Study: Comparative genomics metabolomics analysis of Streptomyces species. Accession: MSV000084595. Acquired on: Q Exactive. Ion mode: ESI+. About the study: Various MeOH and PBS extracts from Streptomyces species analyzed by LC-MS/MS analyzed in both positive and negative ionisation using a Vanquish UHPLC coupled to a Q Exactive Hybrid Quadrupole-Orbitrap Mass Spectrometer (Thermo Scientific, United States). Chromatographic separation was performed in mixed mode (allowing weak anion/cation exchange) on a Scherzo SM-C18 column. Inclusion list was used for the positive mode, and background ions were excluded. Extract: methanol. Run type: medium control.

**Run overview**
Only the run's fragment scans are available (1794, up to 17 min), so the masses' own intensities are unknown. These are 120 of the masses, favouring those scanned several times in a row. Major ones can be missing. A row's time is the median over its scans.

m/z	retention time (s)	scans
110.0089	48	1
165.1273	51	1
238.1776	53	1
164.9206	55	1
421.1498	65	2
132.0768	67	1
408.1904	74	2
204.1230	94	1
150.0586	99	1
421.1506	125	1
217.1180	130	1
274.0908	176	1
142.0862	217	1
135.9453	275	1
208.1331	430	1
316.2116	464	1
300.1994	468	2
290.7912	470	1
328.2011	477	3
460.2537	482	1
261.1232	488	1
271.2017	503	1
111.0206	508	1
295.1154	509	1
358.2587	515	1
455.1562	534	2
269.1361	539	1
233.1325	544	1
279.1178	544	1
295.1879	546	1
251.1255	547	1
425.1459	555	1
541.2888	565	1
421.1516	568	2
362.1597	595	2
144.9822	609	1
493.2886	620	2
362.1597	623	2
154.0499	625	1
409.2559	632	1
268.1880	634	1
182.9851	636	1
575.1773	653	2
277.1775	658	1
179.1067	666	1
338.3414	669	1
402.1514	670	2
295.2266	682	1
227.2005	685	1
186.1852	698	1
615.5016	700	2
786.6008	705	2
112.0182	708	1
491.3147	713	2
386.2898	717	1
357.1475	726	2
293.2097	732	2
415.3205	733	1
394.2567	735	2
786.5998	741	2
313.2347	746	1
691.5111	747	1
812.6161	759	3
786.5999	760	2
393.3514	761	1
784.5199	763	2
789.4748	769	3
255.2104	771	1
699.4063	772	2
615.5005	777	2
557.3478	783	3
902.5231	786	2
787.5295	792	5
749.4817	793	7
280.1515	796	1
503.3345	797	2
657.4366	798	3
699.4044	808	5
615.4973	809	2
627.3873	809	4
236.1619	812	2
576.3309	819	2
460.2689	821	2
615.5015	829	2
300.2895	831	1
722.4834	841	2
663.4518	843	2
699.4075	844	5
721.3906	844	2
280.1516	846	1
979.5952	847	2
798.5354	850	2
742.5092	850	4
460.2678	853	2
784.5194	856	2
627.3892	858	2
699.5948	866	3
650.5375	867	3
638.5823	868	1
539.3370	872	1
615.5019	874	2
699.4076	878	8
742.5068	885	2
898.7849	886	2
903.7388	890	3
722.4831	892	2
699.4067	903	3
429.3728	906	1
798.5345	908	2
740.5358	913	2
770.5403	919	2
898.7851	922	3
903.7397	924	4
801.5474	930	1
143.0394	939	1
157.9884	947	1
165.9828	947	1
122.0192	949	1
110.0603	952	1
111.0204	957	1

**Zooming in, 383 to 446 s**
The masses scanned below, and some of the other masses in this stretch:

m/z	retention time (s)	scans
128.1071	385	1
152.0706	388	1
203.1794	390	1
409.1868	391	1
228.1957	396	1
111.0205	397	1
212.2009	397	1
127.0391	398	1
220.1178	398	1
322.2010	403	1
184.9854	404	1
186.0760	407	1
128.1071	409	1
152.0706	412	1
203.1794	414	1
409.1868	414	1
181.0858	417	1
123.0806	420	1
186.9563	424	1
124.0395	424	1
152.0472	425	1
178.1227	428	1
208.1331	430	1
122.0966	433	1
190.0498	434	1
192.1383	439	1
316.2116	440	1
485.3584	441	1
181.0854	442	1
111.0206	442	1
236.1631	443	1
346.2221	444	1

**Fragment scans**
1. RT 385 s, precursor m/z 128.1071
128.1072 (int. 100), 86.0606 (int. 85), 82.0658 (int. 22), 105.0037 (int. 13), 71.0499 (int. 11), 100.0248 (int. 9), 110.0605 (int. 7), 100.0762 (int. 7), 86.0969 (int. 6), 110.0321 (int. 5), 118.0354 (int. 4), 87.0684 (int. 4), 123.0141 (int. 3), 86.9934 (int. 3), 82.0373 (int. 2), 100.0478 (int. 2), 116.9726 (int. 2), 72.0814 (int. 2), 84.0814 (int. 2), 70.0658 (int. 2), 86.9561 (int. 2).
Fragment formulas: 100.0762 C5H10NO+, 86.0969 C5H12N+, 86.0606 C4H8NO+, 82.0658 C5H8N+, 71.0499 C4H7O+. Ion formula C7H14NO+; adduct and structure open.

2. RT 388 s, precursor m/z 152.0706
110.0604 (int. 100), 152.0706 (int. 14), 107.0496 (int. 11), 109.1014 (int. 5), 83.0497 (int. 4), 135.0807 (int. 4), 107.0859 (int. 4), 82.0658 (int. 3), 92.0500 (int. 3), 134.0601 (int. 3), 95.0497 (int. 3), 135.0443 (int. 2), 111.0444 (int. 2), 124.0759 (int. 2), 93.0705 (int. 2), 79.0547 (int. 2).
Assigned product ions: 110.0604 C6H8NO+, 107.0496 C7H7O+. Ion formula C8H10NO2+; adduct and structure open.

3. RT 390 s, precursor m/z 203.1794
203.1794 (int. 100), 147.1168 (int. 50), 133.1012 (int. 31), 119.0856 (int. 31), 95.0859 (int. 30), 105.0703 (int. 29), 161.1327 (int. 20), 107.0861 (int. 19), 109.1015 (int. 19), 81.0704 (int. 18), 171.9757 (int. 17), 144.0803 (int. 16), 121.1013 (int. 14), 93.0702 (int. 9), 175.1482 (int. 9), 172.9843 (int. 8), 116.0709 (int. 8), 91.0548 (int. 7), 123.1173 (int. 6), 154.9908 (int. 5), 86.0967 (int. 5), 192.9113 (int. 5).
Assigned ions: 147.1168 C11H15+, 133.1012 C10H13+, 119.0856 C9H11+, 95.0859 C7H11+. The ion is best explained as C15H23+.

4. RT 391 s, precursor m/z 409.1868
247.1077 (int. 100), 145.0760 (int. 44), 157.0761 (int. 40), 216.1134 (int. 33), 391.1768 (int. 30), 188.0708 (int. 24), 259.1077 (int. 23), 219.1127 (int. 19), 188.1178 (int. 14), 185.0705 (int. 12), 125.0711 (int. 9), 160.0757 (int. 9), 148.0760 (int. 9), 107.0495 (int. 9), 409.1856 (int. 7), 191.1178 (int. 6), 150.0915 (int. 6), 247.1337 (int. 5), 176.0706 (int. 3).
Fragment formulas: 247.1077 C13H15N2O3+, 145.0760 C9H9N2+. Ion C22H25N4O4+, likely [M+H]+ of C22H24N4O4; structure open. Likely class: Carboxylic acids and derivatives.
Ranked candidates for C22H24N4O4 [M+H]+: 0.09 CN1C(=O)C(O)(Cc2ccc(O)cc2)N(C)C(=O)C1Cc1c[nH]c2cccc(N)c12 (in silico); 0.03 CN1C(=O)C(O)(Cc2cccc(O)c2)N(C)C(=O)C1Cc1c[nH]c2cccc(N)c12 (in silico); 0.88 other

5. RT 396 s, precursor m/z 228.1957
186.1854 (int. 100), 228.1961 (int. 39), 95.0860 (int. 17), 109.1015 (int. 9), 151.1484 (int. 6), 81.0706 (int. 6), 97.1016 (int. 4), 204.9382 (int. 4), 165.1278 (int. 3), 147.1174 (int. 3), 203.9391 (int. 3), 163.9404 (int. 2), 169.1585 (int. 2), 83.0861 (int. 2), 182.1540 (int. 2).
Assigned product ions: 186.1854 C11H24NO+, 151.1484 C11H19+, 109.1015 C8H13+, 97.1016 C7H13+, 95.0860 C7H11+, 81.0706 C6H9+. Ion C13H26NO2+, likely [M+H]+ of C13H25NO2; structure open.
Ranked candidates for C13H25NO2 [M+H]+: 0.14 N-(9-methyl-8-oxodecyl)acetamide, CC(=O)NCCCCCCCC(=O)C(C)C; 0.13 N-(10-oxoundecyl)acetamide, CC(=O)CCCCCCCCCNC(C)=O; 0.12 CCCC(O)CC1CCCC(CC(C)=O)N1; 0.04 N-(8-oxoundecyl)acetamide, CCCC(=O)CCCCCCCNC(C)=O; 0.57 other

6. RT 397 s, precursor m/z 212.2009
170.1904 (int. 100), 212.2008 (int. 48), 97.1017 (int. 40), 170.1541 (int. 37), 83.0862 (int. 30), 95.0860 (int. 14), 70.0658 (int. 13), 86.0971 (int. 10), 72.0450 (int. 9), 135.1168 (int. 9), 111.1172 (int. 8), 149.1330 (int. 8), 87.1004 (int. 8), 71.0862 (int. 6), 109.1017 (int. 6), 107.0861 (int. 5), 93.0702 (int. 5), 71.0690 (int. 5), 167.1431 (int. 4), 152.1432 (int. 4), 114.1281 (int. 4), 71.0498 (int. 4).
Ion C13H26NO+, likely [M+H]+ of C13H25NO; structure open.
Ranked candidates for C13H25NO [M+H]+: 0.16 N-undec-10-enylacetamide, C=CCCCCCCCCCNC(C)=O; 0.84 other

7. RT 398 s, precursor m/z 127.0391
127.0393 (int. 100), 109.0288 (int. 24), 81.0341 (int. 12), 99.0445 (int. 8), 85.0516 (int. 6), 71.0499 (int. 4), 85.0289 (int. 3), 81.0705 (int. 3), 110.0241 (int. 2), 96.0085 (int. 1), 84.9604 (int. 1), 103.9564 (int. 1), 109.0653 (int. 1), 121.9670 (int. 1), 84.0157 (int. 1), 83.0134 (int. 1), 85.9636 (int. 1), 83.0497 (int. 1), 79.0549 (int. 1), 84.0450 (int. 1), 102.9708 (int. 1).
Assigned ions: 109.0288 C6H5O2+, 81.0341 C5H5O+. Ion formula C6H7O3+; adduct and structure open.

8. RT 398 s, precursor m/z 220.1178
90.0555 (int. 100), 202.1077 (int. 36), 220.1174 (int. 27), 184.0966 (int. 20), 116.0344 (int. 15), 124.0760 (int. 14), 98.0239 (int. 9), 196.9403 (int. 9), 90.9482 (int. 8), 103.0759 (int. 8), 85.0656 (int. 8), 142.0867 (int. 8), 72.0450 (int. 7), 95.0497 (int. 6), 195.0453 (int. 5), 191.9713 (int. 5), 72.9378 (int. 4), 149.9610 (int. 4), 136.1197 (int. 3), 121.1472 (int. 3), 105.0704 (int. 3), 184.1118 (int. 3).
Losses: H2O (water) to 202.1077, H4O2 (two waters) to 184.0966. Putatively pantothenic acid (C9H17NO5, [M+H]+): CC(C)(CO)C(O)C(=O)NCCC(=O)O. Class: Organic oxygen compounds > Organooxygen compounds.

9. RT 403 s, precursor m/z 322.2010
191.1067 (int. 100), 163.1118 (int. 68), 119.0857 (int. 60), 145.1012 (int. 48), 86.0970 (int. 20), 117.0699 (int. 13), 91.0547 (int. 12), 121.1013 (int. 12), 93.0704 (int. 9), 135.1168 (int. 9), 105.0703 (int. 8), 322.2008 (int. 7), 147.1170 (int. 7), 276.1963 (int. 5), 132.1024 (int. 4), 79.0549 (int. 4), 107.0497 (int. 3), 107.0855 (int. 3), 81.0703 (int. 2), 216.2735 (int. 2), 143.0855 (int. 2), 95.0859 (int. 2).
Marker ions: 86.0970 leucine/isoleucine immonium. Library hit: CFA-L-isoleucine; C18H27NO4; [M+H]+; CCC1C=C(C(=O)NC(C(=O)O)C(C)CC)C2CCC(=O)C2C1. The spectrum does not separate it from CCC1CC2C(=O)CCC2C(C(=O)N=C(C(=O)O)C(C)CC)C1. Compound class: Carboxylic acids and derivatives.

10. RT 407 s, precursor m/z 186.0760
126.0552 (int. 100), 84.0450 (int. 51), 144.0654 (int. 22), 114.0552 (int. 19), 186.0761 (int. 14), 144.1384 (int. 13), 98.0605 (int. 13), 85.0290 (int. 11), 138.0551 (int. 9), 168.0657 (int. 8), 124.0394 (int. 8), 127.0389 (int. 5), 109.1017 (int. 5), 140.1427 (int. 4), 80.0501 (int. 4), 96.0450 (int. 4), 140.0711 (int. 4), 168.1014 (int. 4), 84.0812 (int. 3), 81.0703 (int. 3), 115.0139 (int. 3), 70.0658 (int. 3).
Assigned ions: 144.0654 C6H10NO3+, 126.0552 C6H8NO2+, 84.0450 C4H6NO+. Ion formula C8H12NO4+; adduct and structure open.
Ranked candidates: 0.06 CC(=O)NC1C2OCC(O2)C(O)C1O as [M+H-H2O]+; 0.05 N-acetylglucosamine, CC(=O)NC1C(O)OC(CO)C(O)C1O as [M+H-2H2O]+; 0.03 CC(=O)NC1=CC(O)C(CO)OC1O as [M+H-H2O]+; 0.86 other

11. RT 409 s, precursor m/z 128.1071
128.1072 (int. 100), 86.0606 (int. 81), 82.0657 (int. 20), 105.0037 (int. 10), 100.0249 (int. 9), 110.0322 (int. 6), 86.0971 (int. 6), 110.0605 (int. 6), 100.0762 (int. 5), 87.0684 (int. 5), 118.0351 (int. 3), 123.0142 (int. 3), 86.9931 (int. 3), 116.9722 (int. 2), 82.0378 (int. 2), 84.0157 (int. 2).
Assigned product ions: 100.0762 C5H10NO+, 86.0971 C5H12N+, 86.0606 C4H8NO+, 82.0657 C5H8N+. Ion formula C7H14NO+; adduct and structure open.

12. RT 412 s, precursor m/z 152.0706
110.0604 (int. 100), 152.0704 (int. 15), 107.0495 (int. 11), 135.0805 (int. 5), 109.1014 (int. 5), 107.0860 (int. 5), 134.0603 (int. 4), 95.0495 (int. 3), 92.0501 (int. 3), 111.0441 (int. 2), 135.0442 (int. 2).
Peaks explained: 110.0604 C6H8NO+, 107.0495 C7H7O+. Ion formula C8H10NO2+; adduct and structure open. Likely class: Phenols.

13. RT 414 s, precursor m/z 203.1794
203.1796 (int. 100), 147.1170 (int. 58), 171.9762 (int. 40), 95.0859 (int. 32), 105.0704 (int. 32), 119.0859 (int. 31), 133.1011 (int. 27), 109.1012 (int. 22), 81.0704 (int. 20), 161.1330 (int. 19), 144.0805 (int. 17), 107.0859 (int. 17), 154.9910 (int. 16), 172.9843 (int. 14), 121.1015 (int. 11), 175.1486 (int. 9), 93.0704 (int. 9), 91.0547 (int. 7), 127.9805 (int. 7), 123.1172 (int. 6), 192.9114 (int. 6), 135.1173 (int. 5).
Peaks explained: 147.1170 C11H15+, 119.0859 C9H11+, 105.0704 C8H9+, 95.0859 C7H11+. Ion formula C15H23+; adduct and structure open.

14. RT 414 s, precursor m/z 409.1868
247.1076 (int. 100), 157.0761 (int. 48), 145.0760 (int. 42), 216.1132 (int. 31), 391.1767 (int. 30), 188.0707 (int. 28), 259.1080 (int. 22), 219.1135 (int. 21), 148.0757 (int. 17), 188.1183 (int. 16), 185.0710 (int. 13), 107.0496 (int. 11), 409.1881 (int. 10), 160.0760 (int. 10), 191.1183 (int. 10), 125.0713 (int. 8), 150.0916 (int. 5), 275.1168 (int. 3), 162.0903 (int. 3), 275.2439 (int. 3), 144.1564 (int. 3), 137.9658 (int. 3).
Peaks explained: 247.1076 C13H15N2O3+, 157.0761 C10H9N2+, 145.0760 C9H9N2+. Ion C22H25N4O4+, likely [M+H]+ of C22H24N4O4; structure open. Likely class: Carboxylic acids and derivatives.
Ranked candidates for C22H24N4O4 [M+H]+: 0.09 CN1C(=O)C(O)(Cc2ccc(O)cc2)N(C)C(=O)C1Cc1c[nH]c2cccc(N)c12 (in silico); 0.03 CN1C(=O)C(O)(Cc2cccc(O)c2)N(C)C(=O)C1Cc1c[nH]c2cccc(N)c12 (in silico); 0.88 other

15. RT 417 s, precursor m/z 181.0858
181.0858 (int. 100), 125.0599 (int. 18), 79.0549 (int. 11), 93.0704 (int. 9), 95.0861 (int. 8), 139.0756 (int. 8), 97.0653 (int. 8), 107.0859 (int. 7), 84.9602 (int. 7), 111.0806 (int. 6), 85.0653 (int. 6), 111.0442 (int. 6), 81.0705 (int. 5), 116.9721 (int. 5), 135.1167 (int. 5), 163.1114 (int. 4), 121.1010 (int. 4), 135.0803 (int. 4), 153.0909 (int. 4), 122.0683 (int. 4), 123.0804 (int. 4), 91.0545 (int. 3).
Fragment formulas: 125.0599 C7H9O2+, 93.0704 C7H9+, 79.0549 C6H7+. Ion C10H13O3+, likely [M+H]+ of C10H12O3; structure open.
Ranked candidates for C10H12O3 [M+H]+: 0.11 Anisyl acetate, COc1ccc(COC(C)=O)cc1; 0.11 Ethyl (R)-(-)-mandelate, CCOC(=O)C(O)c1ccccc1; 0.78 other

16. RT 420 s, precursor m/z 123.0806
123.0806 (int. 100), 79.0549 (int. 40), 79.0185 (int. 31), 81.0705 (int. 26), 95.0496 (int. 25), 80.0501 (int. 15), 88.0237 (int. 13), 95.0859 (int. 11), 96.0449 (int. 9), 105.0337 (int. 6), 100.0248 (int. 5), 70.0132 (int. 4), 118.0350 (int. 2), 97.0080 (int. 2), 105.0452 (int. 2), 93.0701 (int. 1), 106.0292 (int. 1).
Peaks explained: 95.0859 C7H11+, 95.0496 C6H7O+, 81.0705 C6H9+, 79.0549 C6H7+, 79.0185 C5H3O+. Ion C8H11O+, likely [M+H]+ of C8H10O; structure open.
Ranked candidates for C8H10O [M+H]+: 0.06 4-Ethylphenol, CCc1ccc(O)cc1; 0.05 1-Phenylethanol, CC(O)c1ccccc1; 0.04 2-Methylbenzyl alcohol, Cc1ccccc1CO; 0.03 2,6-Xylenol, Cc1cccc(C)c1O; 0.82 other

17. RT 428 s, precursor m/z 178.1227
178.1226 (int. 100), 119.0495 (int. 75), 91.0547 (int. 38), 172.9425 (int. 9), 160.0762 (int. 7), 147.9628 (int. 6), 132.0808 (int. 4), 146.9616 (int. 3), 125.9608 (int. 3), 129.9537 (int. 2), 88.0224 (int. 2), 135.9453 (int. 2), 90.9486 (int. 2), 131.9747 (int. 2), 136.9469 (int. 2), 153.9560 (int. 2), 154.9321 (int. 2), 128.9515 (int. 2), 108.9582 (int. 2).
Peaks explained: 132.0808 C9H10N+, 119.0495 C8H7O+, 91.0547 C7H7+. Ion formula C11H16NO+; adduct and structure open.
Ranked candidates for C11H16NO [M]+: 0.40 trimethyl(phenacyl)azanium, C[N+](C)(C)CC(=O)c1ccccc1; 0.60 other

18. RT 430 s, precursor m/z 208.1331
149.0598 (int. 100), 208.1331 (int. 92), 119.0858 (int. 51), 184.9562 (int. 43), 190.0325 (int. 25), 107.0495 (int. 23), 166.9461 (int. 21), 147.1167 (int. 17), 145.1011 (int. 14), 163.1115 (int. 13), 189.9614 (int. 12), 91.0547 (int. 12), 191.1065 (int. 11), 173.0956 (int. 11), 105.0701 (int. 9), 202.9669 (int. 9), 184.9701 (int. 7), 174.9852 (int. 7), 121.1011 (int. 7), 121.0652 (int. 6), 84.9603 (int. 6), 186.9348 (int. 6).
Fragments: 149.0598 C9H9O2+, 147.1167 C11H15+, 119.0858 C9H11+, 107.0495 C7H7O+. Ion formula C12H18NO2+; adduct and structure open.

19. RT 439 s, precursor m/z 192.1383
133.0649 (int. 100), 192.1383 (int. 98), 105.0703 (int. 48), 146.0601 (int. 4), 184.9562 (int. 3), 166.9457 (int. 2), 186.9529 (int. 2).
Peaks explained: 133.0649 C9H9O+, 105.0703 C8H9+. Ion formula C12H18NO+; adduct and structure open.
Ranked candidates for C12H18NO [M]+: 0.41 (4-acetylphenyl)methyl-trimethylazanium, CC(=O)c1ccc(C[N+](C)(C)C)cc1; 0.59 other

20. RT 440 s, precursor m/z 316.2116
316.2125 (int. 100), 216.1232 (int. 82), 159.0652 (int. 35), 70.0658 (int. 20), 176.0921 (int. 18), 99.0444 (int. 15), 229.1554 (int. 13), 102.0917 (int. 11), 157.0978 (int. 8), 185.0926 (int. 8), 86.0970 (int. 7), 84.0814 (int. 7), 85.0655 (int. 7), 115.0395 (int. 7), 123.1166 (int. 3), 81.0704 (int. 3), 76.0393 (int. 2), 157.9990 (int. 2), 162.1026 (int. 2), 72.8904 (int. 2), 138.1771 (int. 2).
Peaks explained: 216.1232 C10H18NO4+, 176.0921 C7H14NO4+, 159.0652 C7H11O4+, 102.0917 C5H12NO+, 99.0444 C5H7O2+, 70.0658 C4H8N+. [M+H]+ of C16H29NO5; best candidate, uncertain: COC(=O)CCC(=O)OCCN1C(C)(C)CC(O)CC1(C)C.
Ranked candidates for C16H29NO5 [M+H]+: 0.53 COC(=O)CCC(=O)OCCN1C(C)(C)CC(O)CC1(C)C; 0.04 C=C(CC(=O)OC)OOCCN1C(C)(C)CC(O)CC1(C)C; 0.43 other

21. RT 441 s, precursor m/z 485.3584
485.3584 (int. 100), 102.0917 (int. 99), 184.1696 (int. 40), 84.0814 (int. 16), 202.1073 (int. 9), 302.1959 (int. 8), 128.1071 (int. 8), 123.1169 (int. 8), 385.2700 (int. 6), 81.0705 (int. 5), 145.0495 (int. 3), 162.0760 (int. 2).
Fragment formulas: 184.1696 C11H22NO+, 102.0917 C5H12NO+. Ion C26H49N2O6+, likely [M+H]+ of C26H48N2O6; structure open. Likely class: Piperidines.
Ranked candidates for C26H48N2O6 [M+H]+: 0.49 CC1(C)CC(OC(=O)CCC(=O)OC2CC(C)(C)N(CCO)C(C)(C)C2)CC(C)(C)N1CCO; 0.05 CCON1C(C)(C)CC(OC(=O)CCC(=O)OC2CC(C)(C)N(OCC)C(C)(C)C2)CC1(C)C; 0.46 other

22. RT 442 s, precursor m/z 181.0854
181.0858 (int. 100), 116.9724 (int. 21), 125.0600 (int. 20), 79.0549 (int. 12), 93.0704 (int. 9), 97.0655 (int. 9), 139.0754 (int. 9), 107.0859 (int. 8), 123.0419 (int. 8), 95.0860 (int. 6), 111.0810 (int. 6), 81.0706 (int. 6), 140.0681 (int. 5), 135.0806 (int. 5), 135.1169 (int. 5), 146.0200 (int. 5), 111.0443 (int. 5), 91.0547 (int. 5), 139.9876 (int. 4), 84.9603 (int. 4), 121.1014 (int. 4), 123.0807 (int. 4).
Losses from the precursor: C2H2O to 139.0754, CH2O2 to 135.0806, C2H2O3 to 107.0859, C3H2O3 to 95.0860. Fragments: 139.0754 C8H11O2+, 125.0600 C7H9O2+, 107.0859 C8H11+, 97.0655 C6H9O+, 93.0704 C7H9+, 79.0549 C6H7+. Ion C10H13O3+, likely [M+H]+ of C10H12O3; structure open.
Ranked candidates for C10H12O3 [M+H]+: 0.11 Anisyl acetate, COc1ccc(COC(C)=O)cc1; 0.11 Ethyl (R)-(-)-mandelate, CCOC(=O)C(O)c1ccccc1; 0.78 other

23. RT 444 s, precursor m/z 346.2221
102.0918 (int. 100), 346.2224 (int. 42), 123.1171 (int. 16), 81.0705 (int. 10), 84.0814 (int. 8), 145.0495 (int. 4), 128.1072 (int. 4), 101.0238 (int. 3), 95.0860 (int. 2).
Fragment formulas: 123.1171 C9H15+, 102.0918 C5H12NO+. Ion formula C17H32NO6+; adduct and structure open.

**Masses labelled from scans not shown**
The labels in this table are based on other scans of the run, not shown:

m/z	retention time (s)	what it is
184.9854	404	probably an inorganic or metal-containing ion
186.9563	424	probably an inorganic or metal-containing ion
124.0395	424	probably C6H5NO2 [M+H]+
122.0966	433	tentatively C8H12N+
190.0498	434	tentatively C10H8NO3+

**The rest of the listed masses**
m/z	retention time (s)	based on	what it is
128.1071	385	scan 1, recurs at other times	C7H14NO+ (perhaps background, or a peak's tail)
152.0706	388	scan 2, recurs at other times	C8H10NO2+ (perhaps background, or a peak's tail)
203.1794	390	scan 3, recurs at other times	C15H23+ (perhaps background, or a peak's tail)
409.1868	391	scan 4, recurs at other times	probably C22H24N4O4 [M+H]+ (perhaps background, or a peak's tail)
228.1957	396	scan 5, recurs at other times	probably C13H25NO2 [M+H]+ (perhaps background, or a peak's tail)
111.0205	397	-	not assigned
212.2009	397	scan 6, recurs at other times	probably C13H25NO [M+H]+ (perhaps background, or a peak's tail)
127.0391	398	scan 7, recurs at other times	C6H7O3+ (perhaps background, or a peak's tail)
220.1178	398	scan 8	putatively pantothenic acid, C9H17NO5 [M+H]+
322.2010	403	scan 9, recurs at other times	putatively CFA-L-isoleucine or an isomer, C18H27NO4 [M+H]+ (perhaps background, or a peak's tail)
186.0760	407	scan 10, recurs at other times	C8H12NO4+ (perhaps background, or a peak's tail)
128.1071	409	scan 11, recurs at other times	C7H14NO+ (perhaps background, or a peak's tail)
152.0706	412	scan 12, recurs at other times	C8H10NO2+ (perhaps background, or a peak's tail)
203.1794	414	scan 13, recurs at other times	C15H23+ (perhaps background, or a peak's tail)
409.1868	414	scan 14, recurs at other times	probably C22H24N4O4 [M+H]+ (perhaps background, or a peak's tail)
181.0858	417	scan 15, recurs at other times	probably C10H12O3 [M+H]+ (perhaps background, or a peak's tail)
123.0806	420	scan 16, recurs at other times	probably C8H10O [M+H]+ (perhaps background, or a peak's tail)
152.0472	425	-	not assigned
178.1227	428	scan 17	C11H16NO+
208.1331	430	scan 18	C12H18NO2+
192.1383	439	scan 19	C12H18NO+
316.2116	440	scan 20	tentatively COC(=O)CCC(=O)OCCN1C(C)(C)CC(O)CC1(C)C, C16H29NO5 [M+H]+, usually a lab contaminant
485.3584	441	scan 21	probably C26H48N2O6 [M+H]+
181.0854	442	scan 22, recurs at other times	probably C10H12O3 [M+H]+ (perhaps background, or a peak's tail)
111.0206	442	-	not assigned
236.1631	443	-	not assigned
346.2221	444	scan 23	C17H32NO6+